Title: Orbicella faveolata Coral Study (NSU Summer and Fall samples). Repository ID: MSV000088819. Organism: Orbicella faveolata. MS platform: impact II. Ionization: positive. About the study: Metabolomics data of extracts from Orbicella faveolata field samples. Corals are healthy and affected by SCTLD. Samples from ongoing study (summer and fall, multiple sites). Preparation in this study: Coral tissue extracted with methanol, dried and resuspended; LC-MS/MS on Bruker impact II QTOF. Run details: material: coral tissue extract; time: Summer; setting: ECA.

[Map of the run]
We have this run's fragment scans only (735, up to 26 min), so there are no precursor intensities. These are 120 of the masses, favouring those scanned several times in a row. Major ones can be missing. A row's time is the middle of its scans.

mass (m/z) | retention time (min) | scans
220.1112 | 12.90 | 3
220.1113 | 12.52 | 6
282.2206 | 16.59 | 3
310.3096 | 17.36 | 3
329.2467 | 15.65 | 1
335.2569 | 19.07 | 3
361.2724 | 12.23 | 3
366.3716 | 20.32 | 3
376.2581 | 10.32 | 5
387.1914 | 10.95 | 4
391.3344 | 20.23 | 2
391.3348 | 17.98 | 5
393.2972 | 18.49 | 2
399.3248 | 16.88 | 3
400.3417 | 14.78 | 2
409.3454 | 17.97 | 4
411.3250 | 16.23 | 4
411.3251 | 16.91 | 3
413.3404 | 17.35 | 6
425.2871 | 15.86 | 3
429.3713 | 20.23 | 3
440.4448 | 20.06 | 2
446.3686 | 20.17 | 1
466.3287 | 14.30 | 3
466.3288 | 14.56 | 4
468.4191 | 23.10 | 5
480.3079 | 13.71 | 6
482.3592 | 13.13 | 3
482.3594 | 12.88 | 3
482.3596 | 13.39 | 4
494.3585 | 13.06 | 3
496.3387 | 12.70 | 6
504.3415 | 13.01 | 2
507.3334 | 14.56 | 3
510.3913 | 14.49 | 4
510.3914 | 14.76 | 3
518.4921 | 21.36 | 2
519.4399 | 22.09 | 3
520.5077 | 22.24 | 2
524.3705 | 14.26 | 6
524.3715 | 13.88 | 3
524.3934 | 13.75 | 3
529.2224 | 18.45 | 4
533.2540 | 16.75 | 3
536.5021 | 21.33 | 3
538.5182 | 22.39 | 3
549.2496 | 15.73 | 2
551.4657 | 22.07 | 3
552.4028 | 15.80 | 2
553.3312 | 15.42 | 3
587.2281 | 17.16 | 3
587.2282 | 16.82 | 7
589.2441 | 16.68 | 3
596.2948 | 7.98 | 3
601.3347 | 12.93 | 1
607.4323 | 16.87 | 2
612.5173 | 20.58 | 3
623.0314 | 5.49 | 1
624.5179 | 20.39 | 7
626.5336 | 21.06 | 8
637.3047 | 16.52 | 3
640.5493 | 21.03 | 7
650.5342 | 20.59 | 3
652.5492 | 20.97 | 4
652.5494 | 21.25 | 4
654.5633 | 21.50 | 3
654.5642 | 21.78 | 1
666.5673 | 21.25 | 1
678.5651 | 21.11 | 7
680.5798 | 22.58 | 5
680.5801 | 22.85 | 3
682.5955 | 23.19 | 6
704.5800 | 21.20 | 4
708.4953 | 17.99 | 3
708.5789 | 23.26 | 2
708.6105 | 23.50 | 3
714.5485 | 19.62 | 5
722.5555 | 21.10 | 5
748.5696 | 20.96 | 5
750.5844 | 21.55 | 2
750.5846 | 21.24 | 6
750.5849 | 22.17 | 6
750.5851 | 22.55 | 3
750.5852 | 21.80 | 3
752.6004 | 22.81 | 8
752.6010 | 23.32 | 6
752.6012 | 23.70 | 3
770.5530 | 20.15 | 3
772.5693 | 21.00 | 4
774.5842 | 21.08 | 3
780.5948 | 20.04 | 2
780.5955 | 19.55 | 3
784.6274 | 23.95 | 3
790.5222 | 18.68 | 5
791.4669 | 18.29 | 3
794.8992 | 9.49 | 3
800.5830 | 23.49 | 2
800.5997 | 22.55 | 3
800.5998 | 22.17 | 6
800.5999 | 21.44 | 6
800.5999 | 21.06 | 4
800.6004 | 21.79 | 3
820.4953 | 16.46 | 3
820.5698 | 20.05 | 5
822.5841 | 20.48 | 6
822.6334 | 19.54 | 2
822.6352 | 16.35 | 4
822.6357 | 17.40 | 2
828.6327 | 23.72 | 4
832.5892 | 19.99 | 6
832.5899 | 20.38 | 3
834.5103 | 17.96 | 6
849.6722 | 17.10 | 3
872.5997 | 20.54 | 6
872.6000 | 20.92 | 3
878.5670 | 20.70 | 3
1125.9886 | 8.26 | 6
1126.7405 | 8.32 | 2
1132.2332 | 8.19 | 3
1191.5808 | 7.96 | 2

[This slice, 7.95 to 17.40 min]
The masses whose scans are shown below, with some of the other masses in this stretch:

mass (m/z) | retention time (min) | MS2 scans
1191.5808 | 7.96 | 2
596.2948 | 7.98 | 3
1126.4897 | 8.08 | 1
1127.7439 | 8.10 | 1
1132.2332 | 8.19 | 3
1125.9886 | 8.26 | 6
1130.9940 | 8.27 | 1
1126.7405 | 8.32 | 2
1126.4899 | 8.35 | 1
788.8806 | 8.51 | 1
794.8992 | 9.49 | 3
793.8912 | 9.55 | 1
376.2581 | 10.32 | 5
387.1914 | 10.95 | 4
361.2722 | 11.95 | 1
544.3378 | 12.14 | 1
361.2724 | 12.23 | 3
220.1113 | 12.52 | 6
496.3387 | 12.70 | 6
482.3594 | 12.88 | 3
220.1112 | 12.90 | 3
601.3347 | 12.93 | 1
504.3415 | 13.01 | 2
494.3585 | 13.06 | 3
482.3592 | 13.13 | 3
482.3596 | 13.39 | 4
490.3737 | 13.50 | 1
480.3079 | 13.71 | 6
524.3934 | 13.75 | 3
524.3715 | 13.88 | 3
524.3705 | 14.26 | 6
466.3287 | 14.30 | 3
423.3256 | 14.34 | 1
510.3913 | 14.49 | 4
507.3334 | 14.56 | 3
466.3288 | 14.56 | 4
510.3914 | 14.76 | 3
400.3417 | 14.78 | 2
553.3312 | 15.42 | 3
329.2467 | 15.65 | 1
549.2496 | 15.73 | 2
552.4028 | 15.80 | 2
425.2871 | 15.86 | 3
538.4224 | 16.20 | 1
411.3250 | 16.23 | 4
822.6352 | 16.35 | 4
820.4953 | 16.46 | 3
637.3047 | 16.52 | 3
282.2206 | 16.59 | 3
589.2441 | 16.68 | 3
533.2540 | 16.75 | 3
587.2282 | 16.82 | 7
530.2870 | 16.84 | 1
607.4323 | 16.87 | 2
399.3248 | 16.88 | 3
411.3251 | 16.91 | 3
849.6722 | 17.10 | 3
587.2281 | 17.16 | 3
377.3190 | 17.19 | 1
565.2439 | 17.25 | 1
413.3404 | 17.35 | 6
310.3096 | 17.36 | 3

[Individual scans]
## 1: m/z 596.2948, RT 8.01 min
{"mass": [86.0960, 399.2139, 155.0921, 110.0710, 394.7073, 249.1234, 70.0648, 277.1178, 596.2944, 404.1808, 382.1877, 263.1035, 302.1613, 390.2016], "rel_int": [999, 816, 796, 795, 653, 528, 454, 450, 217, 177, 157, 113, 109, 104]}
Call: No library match. Formula: undetermined. Fragments with one fitting formula: 155.0921 C6H11N4O+, 110.0710 C5H8N3+, 86.0960 C5H12N+, 70.0648 C4H8N+. Often a marker: 110.0710 (histidine immonium), 86.0960 (leucine or isoleucine immonium), 70.0648 (proline immonium); isomers are possible.

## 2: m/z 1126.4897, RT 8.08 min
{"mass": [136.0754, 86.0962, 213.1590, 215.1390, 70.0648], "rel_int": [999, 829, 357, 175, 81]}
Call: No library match. Formula: undetermined. Fragments with one fitting formula: 136.0754 C8H10NO+, 86.0962 C5H12N+, 70.0648 C4H8N+. Often a marker: 136.0754 (tyrosine immonium), 86.0962 (leucine or isoleucine immonium); isomers are possible.

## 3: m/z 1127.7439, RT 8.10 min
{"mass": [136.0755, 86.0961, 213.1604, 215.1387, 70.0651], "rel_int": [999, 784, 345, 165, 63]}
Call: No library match. Formula: undetermined. Fragments with one fitting formula: 136.0755 C8H10NO+, 86.0961 C5H12N+, 70.0651 C4H8N+. Often a marker: 136.0755 (tyrosine immonium), 86.0961 (leucine or isoleucine immonium); isomers are possible.

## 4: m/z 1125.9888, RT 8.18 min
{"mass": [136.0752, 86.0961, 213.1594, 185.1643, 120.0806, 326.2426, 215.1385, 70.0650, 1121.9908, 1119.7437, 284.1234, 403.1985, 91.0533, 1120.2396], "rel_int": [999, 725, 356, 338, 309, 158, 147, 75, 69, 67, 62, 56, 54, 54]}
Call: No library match. Formula: undetermined. Fragments with one fitting formula: 136.0752 C8H10NO+, 120.0806 C8H10N+, 86.0961 C5H12N+, 70.0650 C4H8N+. Often a marker: 136.0752 (tyrosine immonium), 120.0806 (phenylalanine immonium), 86.0961 (leucine or isoleucine immonium); isomers are possible.

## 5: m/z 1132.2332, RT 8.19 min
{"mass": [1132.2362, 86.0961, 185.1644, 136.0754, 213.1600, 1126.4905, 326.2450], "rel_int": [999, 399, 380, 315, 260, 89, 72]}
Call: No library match. Formula: undetermined. Fragments with one fitting formula: 136.0754 C8H10NO+, 86.0961 C5H12N+. Often a marker: 136.0754 (tyrosine immonium), 86.0961 (leucine or isoleucine immonium); isomers are possible.

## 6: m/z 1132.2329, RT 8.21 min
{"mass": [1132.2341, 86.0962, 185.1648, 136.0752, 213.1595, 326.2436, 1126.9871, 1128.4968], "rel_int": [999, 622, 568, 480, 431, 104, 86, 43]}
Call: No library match. Formula: undetermined. Fragments with one fitting formula: 136.0752 C8H10NO+, 86.0962 C5H12N+. Often a marker: 136.0752 (tyrosine immonium), 86.0962 (leucine or isoleucine immonium); isomers are possible.

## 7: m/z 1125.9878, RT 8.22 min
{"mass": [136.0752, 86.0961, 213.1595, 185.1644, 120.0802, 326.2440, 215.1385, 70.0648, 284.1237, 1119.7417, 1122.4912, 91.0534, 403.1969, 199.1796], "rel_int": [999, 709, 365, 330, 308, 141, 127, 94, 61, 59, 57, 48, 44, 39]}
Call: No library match. Formula: undetermined. Fragments with one fitting formula: 136.0752 C8H10NO+, 120.0802 C8H10N+, 86.0961 C5H12N+, 70.0648 C4H8N+. Often a marker: 136.0752 (tyrosine immonium), 120.0802 (phenylalanine immonium), 86.0961 (leucine or isoleucine immonium); isomers are possible.

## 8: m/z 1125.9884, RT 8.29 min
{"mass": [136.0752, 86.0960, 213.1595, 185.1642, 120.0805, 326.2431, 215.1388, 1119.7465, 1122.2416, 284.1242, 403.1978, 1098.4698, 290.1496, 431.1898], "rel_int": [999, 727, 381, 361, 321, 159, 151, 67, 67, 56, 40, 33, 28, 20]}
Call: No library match. Formula: undetermined. Fragments with one fitting formula: 136.0752 C8H10NO+, 120.0805 C8H10N+, 86.0960 C5H12N+. Often a marker: 136.0752 (tyrosine immonium), 120.0805 (phenylalanine immonium), 86.0960 (leucine or isoleucine immonium); isomers are possible.

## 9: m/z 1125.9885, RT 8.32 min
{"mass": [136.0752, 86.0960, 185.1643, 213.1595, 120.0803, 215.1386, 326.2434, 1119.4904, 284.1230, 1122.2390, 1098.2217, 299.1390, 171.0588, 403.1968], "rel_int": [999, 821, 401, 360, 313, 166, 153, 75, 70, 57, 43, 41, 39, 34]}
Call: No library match. Formula: undetermined. Fragments with one fitting formula: 136.0752 C8H10NO+, 120.0803 C8H10N+, 86.0960 C5H12N+. Often a marker: 136.0752 (tyrosine immonium), 120.0803 (phenylalanine immonium), 86.0960 (leucine or isoleucine immonium); isomers are possible.

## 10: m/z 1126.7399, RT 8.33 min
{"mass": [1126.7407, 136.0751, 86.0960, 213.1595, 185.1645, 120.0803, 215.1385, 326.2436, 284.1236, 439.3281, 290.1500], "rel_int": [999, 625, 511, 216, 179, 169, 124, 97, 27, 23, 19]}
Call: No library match. Formula: undetermined. Fragments with one fitting formula: 136.0751 C8H10NO+, 120.0803 C8H10N+, 86.0960 C5H12N+. Often a marker: 136.0751 (tyrosine immonium), 120.0803 (phenylalanine immonium), 86.0960 (leucine or isoleucine immonium); isomers are possible.

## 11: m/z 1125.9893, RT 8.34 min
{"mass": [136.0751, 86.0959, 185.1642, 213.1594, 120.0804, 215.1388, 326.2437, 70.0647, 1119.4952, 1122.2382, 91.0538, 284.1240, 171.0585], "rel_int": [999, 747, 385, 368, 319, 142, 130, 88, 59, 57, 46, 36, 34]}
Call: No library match. Formula: undetermined. Fragments with one fitting formula: 136.0751 C8H10NO+, 120.0804 C8H10N+, 86.0959 C5H12N+, 70.0647 C4H8N+. Often a marker: 136.0751 (tyrosine immonium), 120.0804 (phenylalanine immonium), 86.0959 (leucine or isoleucine immonium); isomers are possible.

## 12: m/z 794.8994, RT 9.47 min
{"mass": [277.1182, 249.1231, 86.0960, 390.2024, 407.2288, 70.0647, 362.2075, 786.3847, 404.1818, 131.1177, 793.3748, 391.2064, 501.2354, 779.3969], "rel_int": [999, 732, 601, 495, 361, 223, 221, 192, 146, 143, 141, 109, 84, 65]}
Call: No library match. Formula: undetermined. Fragments with one fitting formula: 131.1177 C6H15N2O+, 86.0960 C5H12N+, 70.0647 C4H8N+. Often a marker: 86.0960 (leucine or isoleucine immonium), 70.0647 (proline immonium); isomers are possible.

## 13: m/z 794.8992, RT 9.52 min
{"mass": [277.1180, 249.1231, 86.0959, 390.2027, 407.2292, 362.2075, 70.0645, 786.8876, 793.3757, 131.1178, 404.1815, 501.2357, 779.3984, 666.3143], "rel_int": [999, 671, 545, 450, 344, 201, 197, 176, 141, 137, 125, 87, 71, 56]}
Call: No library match. Formula: undetermined. Fragments with one fitting formula: 131.1178 C6H15N2O+, 86.0959 C5H12N+, 70.0645 C4H8N+. Often a marker: 86.0959 (leucine or isoleucine immonium), 70.0645 (proline immonium); isomers are possible.

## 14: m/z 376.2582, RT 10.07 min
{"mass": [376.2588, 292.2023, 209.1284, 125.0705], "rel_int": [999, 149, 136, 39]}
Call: Tentatively CC(C)(C)C(=O)Nc1cc(NC(=O)C(C)(C)C)cc(NC(=O)C(C)(C)C)c1 (C21H33N3O3, [M+H]+).
Peak assignments:
  125.0705 = C6H9N2O+
  209.1284 = C11H17N2O2+
  376.2588 = precursor
Candidates for C21H33N3O3 [M+H]+, with the chance of each:
  CC(C)(C)C(=O)Nc1cc(NC(=O)C(C)(C)C)cc(NC(=O)C(C)(C)C)c1 0.53
  N-[3,5-bis(3-methylbutanoylamino)phenyl]-3-methylbutanamide, CC(C)CC(=O)Nc1cc(NC(=O)CC(C)C)cc(NC(=O)CC(C)C)c1 0.12
  not listed 0.35

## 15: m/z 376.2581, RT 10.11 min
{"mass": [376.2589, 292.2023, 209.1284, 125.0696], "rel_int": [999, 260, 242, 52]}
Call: Tentatively CC(C)(C)C(=O)Nc1cc(NC(=O)C(C)(C)C)cc(NC(=O)C(C)(C)C)c1 (C21H33N3O3, [M+H]+).
Peak assignments:
  209.1284 = C11H17N2O2+
  376.2589 = precursor
Candidates for C21H33N3O3 [M+H]+, with the chance of each:
  CC(C)(C)C(=O)Nc1cc(NC(=O)C(C)(C)C)cc(NC(=O)C(C)(C)C)c1 0.53
  N-[3,5-bis(3-methylbutanoylamino)phenyl]-3-methylbutanamide, CC(C)CC(=O)Nc1cc(NC(=O)CC(C)C)cc(NC(=O)CC(C)C)c1 0.12
  not listed 0.35

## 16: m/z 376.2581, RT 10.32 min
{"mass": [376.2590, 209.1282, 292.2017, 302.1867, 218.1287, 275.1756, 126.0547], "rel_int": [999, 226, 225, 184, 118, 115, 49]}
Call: Tentatively CC(C)(C)C(=O)Nc1cc(NC(=O)C(C)(C)C)cc(NC(=O)C(C)(C)C)c1 (C21H33N3O3, [M+H]+). Likely class: Benzene and substituted derivatives.
Peak assignments:
  126.0547 = C6H8NO2+
  209.1282 = C11H17N2O2+
  218.1287 = C12H16N3O+
  275.1756 = C16H23N2O2+
  292.2017 = C16H26N3O2+ (C5H8O lost)
  376.2590 = precursor
Candidates for C21H33N3O3 [M+H]+, with the chance of each:
  CC(C)(C)C(=O)Nc1cc(NC(=O)C(C)(C)C)cc(NC(=O)C(C)(C)C)c1 0.68
  not listed 0.32

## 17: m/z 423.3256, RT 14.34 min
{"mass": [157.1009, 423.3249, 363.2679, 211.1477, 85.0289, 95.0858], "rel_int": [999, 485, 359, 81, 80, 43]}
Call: The ion is C29H43O2+. Likely class: Steroids and steroid derivatives.
Peak assignments:
  85.0289 = C4H5O2+
  95.0858 = C7H11+
  157.1009 = C12H13+
  211.1477 = C16H19+
  363.2679 = C26H35O+ (C3H8O lost)
  423.3249 = precursor

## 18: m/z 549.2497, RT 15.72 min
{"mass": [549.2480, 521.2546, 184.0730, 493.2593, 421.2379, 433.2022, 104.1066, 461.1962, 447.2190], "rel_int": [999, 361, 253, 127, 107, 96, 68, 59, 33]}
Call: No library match. Formula: undetermined. Losses from the precursor: CO to 521.2546. Fragments with one fitting formula: 104.1066 C5H14NO+. Often a marker: 104.1066 (choline); isomers are possible.

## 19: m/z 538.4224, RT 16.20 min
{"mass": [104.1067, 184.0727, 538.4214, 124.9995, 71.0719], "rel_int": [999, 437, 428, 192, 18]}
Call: A weak lead: LPC O-20:0, C28H60NO6P, [M+H]+.
Peak assignments:
  104.1067 = C5H14NO+
  124.9995 = C2H6O4P+
  184.0727 = C5H15NO4P+
  538.4214 = precursor

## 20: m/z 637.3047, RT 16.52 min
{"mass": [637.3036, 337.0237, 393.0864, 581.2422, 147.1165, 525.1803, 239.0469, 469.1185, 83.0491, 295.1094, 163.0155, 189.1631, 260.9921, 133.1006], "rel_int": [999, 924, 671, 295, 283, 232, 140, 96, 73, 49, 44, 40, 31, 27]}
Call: Tentatively CC(C)(C)c1ccc(OP2(=O)OCC3(CO2)COP(=O)(Oc2ccc(C(C)(C)C)cc2C(C)(C)C)OC3)c(C(C)(C)C)c1 (C33H50O8P2, [M+H]+).
Peak assignments:
  83.0491 = C5H7O+
  147.1165 = C11H15+
  163.0155 = C5H8O4P+
  189.1631 = C14H21+
  239.0469 = C11H12O4P+
  295.1094 = C15H20O4P+
  393.0864 = C15H23O8P2+
  525.1803 = C25H35O8P2+
  581.2422 = C29H43O8P2+ (C4H8 lost)
  637.3036 = precursor
Candidates for C33H50O8P2 [M+H]+, with the chance of each:
  CC(C)(C)c1ccc(OP2(=O)OCC3(CO2)COP(=O)(Oc2ccc(C(C)(C)C)cc2C(C)(C)C)OC3)c(C(C)(C)C)c1 0.64
  not listed 0.36

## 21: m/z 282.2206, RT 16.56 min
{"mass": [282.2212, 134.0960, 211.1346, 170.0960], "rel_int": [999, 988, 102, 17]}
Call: Likely DBDPA, CC(C)(C)c1ccc(Nc2ccc(C(C)(C)C)cc2)cc1 (C20H27N, [M+H]+). Likely class: Benzene and substituted derivatives.
Peak assignments:
  134.0960 = C9H12N+
  211.1346 = C15H17N+•
  282.2212 = precursor
Candidates for C20H27N [M+H]+, with the chance of each:
  DBDPA, CC(C)(C)c1ccc(Nc2ccc(C(C)(C)C)cc2)cc1 0.77
  N-phenyl-4-(2,4,4-trimethylpentan-2-yl)aniline, CC(C)(C)CC(C)(C)c1ccc(Nc2ccccc2)cc1 0.16
  not listed 0.07

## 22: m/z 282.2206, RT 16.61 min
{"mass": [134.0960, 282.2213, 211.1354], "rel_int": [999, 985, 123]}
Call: Ion C20H28N+, likely [M+H]+ of C20H27N; structure open. A better scan would help confirm this.
Peak assignments:
  134.0960 = C9H12N+
  211.1354 = C15H17N+•
  282.2213 = precursor

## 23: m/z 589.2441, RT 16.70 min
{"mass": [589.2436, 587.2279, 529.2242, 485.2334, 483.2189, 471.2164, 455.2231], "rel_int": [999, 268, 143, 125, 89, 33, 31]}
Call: Ion formula probably C35H33N4O5+.

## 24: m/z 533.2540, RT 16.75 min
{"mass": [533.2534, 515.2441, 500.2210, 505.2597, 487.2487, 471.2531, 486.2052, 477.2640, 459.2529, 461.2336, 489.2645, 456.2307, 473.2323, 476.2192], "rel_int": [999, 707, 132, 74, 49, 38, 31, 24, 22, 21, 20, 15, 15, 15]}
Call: Ion C33H33N4O3+, likely [M+H]+ of C33H32N4O3; structure open.
Peak assignments:
  471.2531 = C32H31N4+ (CH2O3 lost)
  487.2487 = C32H31N4O+ (CH2O2 lost)
  500.2210 = C32H28N4O2+•
  505.2597 = C32H33N4O2+ (CO lost)
  515.2441 = C33H31N4O2+ (H2O lost)
  533.2534 = precursor

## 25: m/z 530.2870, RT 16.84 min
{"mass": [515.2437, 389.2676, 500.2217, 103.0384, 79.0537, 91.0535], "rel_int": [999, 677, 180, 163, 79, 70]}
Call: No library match. Formula: undetermined. Losses from the precursor: C2H8NO4P to 389.2676. Fragments with one fitting formula: 103.0384 C4H7O3+, 91.0535 C7H7+, 79.0537 C6H7+.

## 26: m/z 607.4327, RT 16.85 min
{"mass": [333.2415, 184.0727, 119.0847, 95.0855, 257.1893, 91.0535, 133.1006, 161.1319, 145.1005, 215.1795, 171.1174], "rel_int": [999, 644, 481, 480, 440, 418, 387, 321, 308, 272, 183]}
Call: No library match. Ranked ion formulas (unconfirmed): C39H59O5+ 0.57. If right, neutral C39H58O5, [M+H]+. If C39H59O5+: assigned product ions: 333.2415 C21H33O3+, 257.1893 C18H25O+, 215.1795 C16H23+, 161.1319 C12H17+, 145.1005 C11H13+, 133.1006 C10H13+, 119.0847 C9H11+, 95.0855 C7H11+, 91.0535 C7H7+.

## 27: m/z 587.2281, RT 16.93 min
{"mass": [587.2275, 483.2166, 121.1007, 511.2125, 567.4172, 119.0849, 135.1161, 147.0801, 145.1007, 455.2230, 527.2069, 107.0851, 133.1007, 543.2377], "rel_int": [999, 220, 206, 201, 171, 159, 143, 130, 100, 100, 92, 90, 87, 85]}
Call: Ion formula probably C35H31N4O5+. A better scan would help confirm this.
Peak assignments:
  107.0851 = C8H11+
  119.0849 = C9H11+
  121.1007 = C9H13+
  133.1007 = C10H13+
  135.1161 = C10H15+
  145.1007 = C11H13+
  147.0801 = C10H11O+
  511.2125 = C33H27N4O2+ (C2H4O3 lost)
  527.2069 = C33H27N4O3+ (C2H4O2 lost)
  543.2377 = C34H31N4O3+ (CO2 lost)
  587.2275 = precursor
Candidates for C35H30N4O5 [M+H]+, with the chance of each:
  C=CC1=C(C)c2cc3[nH]c(c(C=CC(=O)O)c3C)c3c4nc(cc5[nH]c(cc1n2)c(C)c5C=C)C(C)=C4C(=O)C3C(=O)OC 0.23
  not listed 0.77

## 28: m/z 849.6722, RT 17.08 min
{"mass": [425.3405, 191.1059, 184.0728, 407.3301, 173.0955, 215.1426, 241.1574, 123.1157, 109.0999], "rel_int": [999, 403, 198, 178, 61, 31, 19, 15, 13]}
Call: Ion formula probably C58H89O4+. Likely class: Steroids and steroid derivatives.
Peak assignments:
  173.0955 = C12H13O+
  191.1059 = C12H15O2+
  407.3301 = C29H43O+
  425.3405 = C29H45O2+

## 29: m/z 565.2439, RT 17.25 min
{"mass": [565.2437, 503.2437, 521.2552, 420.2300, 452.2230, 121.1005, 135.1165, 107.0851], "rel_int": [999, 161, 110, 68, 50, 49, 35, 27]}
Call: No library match. Ranked ion formulas (unconfirmed): C29H41O9S+ 0.40. Losses from the precursor: CO2 to 521.2552. Fragments with one fitting formula: 135.1165 C10H15+, 121.1005 C9H13+, 107.0851 C8H11+.

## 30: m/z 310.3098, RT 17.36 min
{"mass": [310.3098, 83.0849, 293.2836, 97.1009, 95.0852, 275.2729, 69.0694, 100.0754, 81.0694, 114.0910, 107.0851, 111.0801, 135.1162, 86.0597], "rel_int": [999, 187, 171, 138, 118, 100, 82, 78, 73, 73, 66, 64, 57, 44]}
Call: Ion C20H40NO+, likely [M+H]+ of C20H39NO; structure open.
Peak assignments:
  69.0694 = C5H9+
  81.0694 = C6H9+
  83.0849 = C6H11+
  86.0597 = C4H8NO+
  95.0852 = C7H11+
  97.1009 = C7H13+
  100.0754 = C5H10NO+
  107.0851 = C8H11+
  111.0801 = C7H11O+
  114.0910 = C6H12NO+
  135.1162 = C10H15+
  275.2729 = C20H35+ (H2O + NH3 lost)
  293.2836 = C20H37O+ (NH3 lost)
  310.3098 = precursor

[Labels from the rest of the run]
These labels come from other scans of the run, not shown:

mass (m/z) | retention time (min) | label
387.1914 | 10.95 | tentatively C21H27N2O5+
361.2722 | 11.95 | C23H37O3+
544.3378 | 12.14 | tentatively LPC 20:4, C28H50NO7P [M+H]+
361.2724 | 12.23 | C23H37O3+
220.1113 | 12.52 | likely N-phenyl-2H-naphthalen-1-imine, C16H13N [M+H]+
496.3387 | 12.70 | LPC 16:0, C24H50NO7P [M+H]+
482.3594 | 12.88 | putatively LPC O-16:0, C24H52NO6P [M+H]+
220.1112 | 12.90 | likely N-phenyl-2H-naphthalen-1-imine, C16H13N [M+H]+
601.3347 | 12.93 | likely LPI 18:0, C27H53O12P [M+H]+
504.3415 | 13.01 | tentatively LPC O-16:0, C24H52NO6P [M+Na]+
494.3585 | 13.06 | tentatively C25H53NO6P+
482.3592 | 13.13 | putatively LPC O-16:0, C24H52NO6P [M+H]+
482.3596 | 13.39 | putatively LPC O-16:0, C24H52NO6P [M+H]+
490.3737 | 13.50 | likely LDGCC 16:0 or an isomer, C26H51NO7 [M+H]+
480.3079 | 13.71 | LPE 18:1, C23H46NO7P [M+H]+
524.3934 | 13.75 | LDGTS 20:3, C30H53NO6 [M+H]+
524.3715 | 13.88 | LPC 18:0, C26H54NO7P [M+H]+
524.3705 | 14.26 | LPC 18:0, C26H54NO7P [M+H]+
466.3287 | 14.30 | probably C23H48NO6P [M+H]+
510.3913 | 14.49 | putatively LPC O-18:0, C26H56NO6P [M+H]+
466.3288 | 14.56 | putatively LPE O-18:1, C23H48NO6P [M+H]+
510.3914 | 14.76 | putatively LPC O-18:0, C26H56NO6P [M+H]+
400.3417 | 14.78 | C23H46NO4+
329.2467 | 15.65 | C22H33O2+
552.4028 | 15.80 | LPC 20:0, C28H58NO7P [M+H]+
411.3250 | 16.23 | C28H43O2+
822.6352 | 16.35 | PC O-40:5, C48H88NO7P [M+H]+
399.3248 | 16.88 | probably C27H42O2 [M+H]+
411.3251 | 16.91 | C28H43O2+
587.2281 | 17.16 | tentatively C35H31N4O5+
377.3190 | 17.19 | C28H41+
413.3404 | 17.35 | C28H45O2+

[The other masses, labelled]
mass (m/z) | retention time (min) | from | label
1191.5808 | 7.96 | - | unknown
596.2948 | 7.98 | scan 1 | unknown
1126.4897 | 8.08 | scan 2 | unknown
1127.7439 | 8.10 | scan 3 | unknown
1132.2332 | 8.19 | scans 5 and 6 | unknown
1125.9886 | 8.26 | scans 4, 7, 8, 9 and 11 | unknown
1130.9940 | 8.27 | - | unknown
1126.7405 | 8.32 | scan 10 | unknown
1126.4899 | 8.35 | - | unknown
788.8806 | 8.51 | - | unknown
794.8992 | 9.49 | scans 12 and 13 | unknown
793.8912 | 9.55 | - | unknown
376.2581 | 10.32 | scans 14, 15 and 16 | tentatively CC(C)(C)C(=O)Nc1cc(NC(=O)C(C)(C)C)cc(NC(=O)C(C)(C)C)c1, C21H33N3O3 [M+H]+, usually a lab contaminant
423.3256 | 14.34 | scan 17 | C29H43O2+
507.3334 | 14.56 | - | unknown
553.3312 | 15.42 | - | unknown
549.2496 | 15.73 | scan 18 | unknown
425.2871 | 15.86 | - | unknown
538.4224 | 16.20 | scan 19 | tentatively LPC O-20:0, C28H60NO6P [M+H]+
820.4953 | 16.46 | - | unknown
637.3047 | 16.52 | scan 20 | tentatively CC(C)(C)c1ccc(OP2(=O)OCC3(CO2)COP(=O)(Oc2ccc(C(C)(C)C)cc2C(C)(C)C)OC3)c(C(C)(C)C)c1, C33H50O8P2 [M+H]+, usually a lab contaminant
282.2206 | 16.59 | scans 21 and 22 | likely DBDPA, C20H27N [M+H]+, usually a lab contaminant
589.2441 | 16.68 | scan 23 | tentatively C35H33N4O5+
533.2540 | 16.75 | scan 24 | probably C33H32N4O3 [M+H]+
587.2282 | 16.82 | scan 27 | tentatively C35H31N4O5+
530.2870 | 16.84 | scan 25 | unknown
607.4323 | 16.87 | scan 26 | unknown
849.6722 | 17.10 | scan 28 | tentatively C58H89O4+
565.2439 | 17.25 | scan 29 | unknown
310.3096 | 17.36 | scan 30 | probably C20H39NO [M+H]+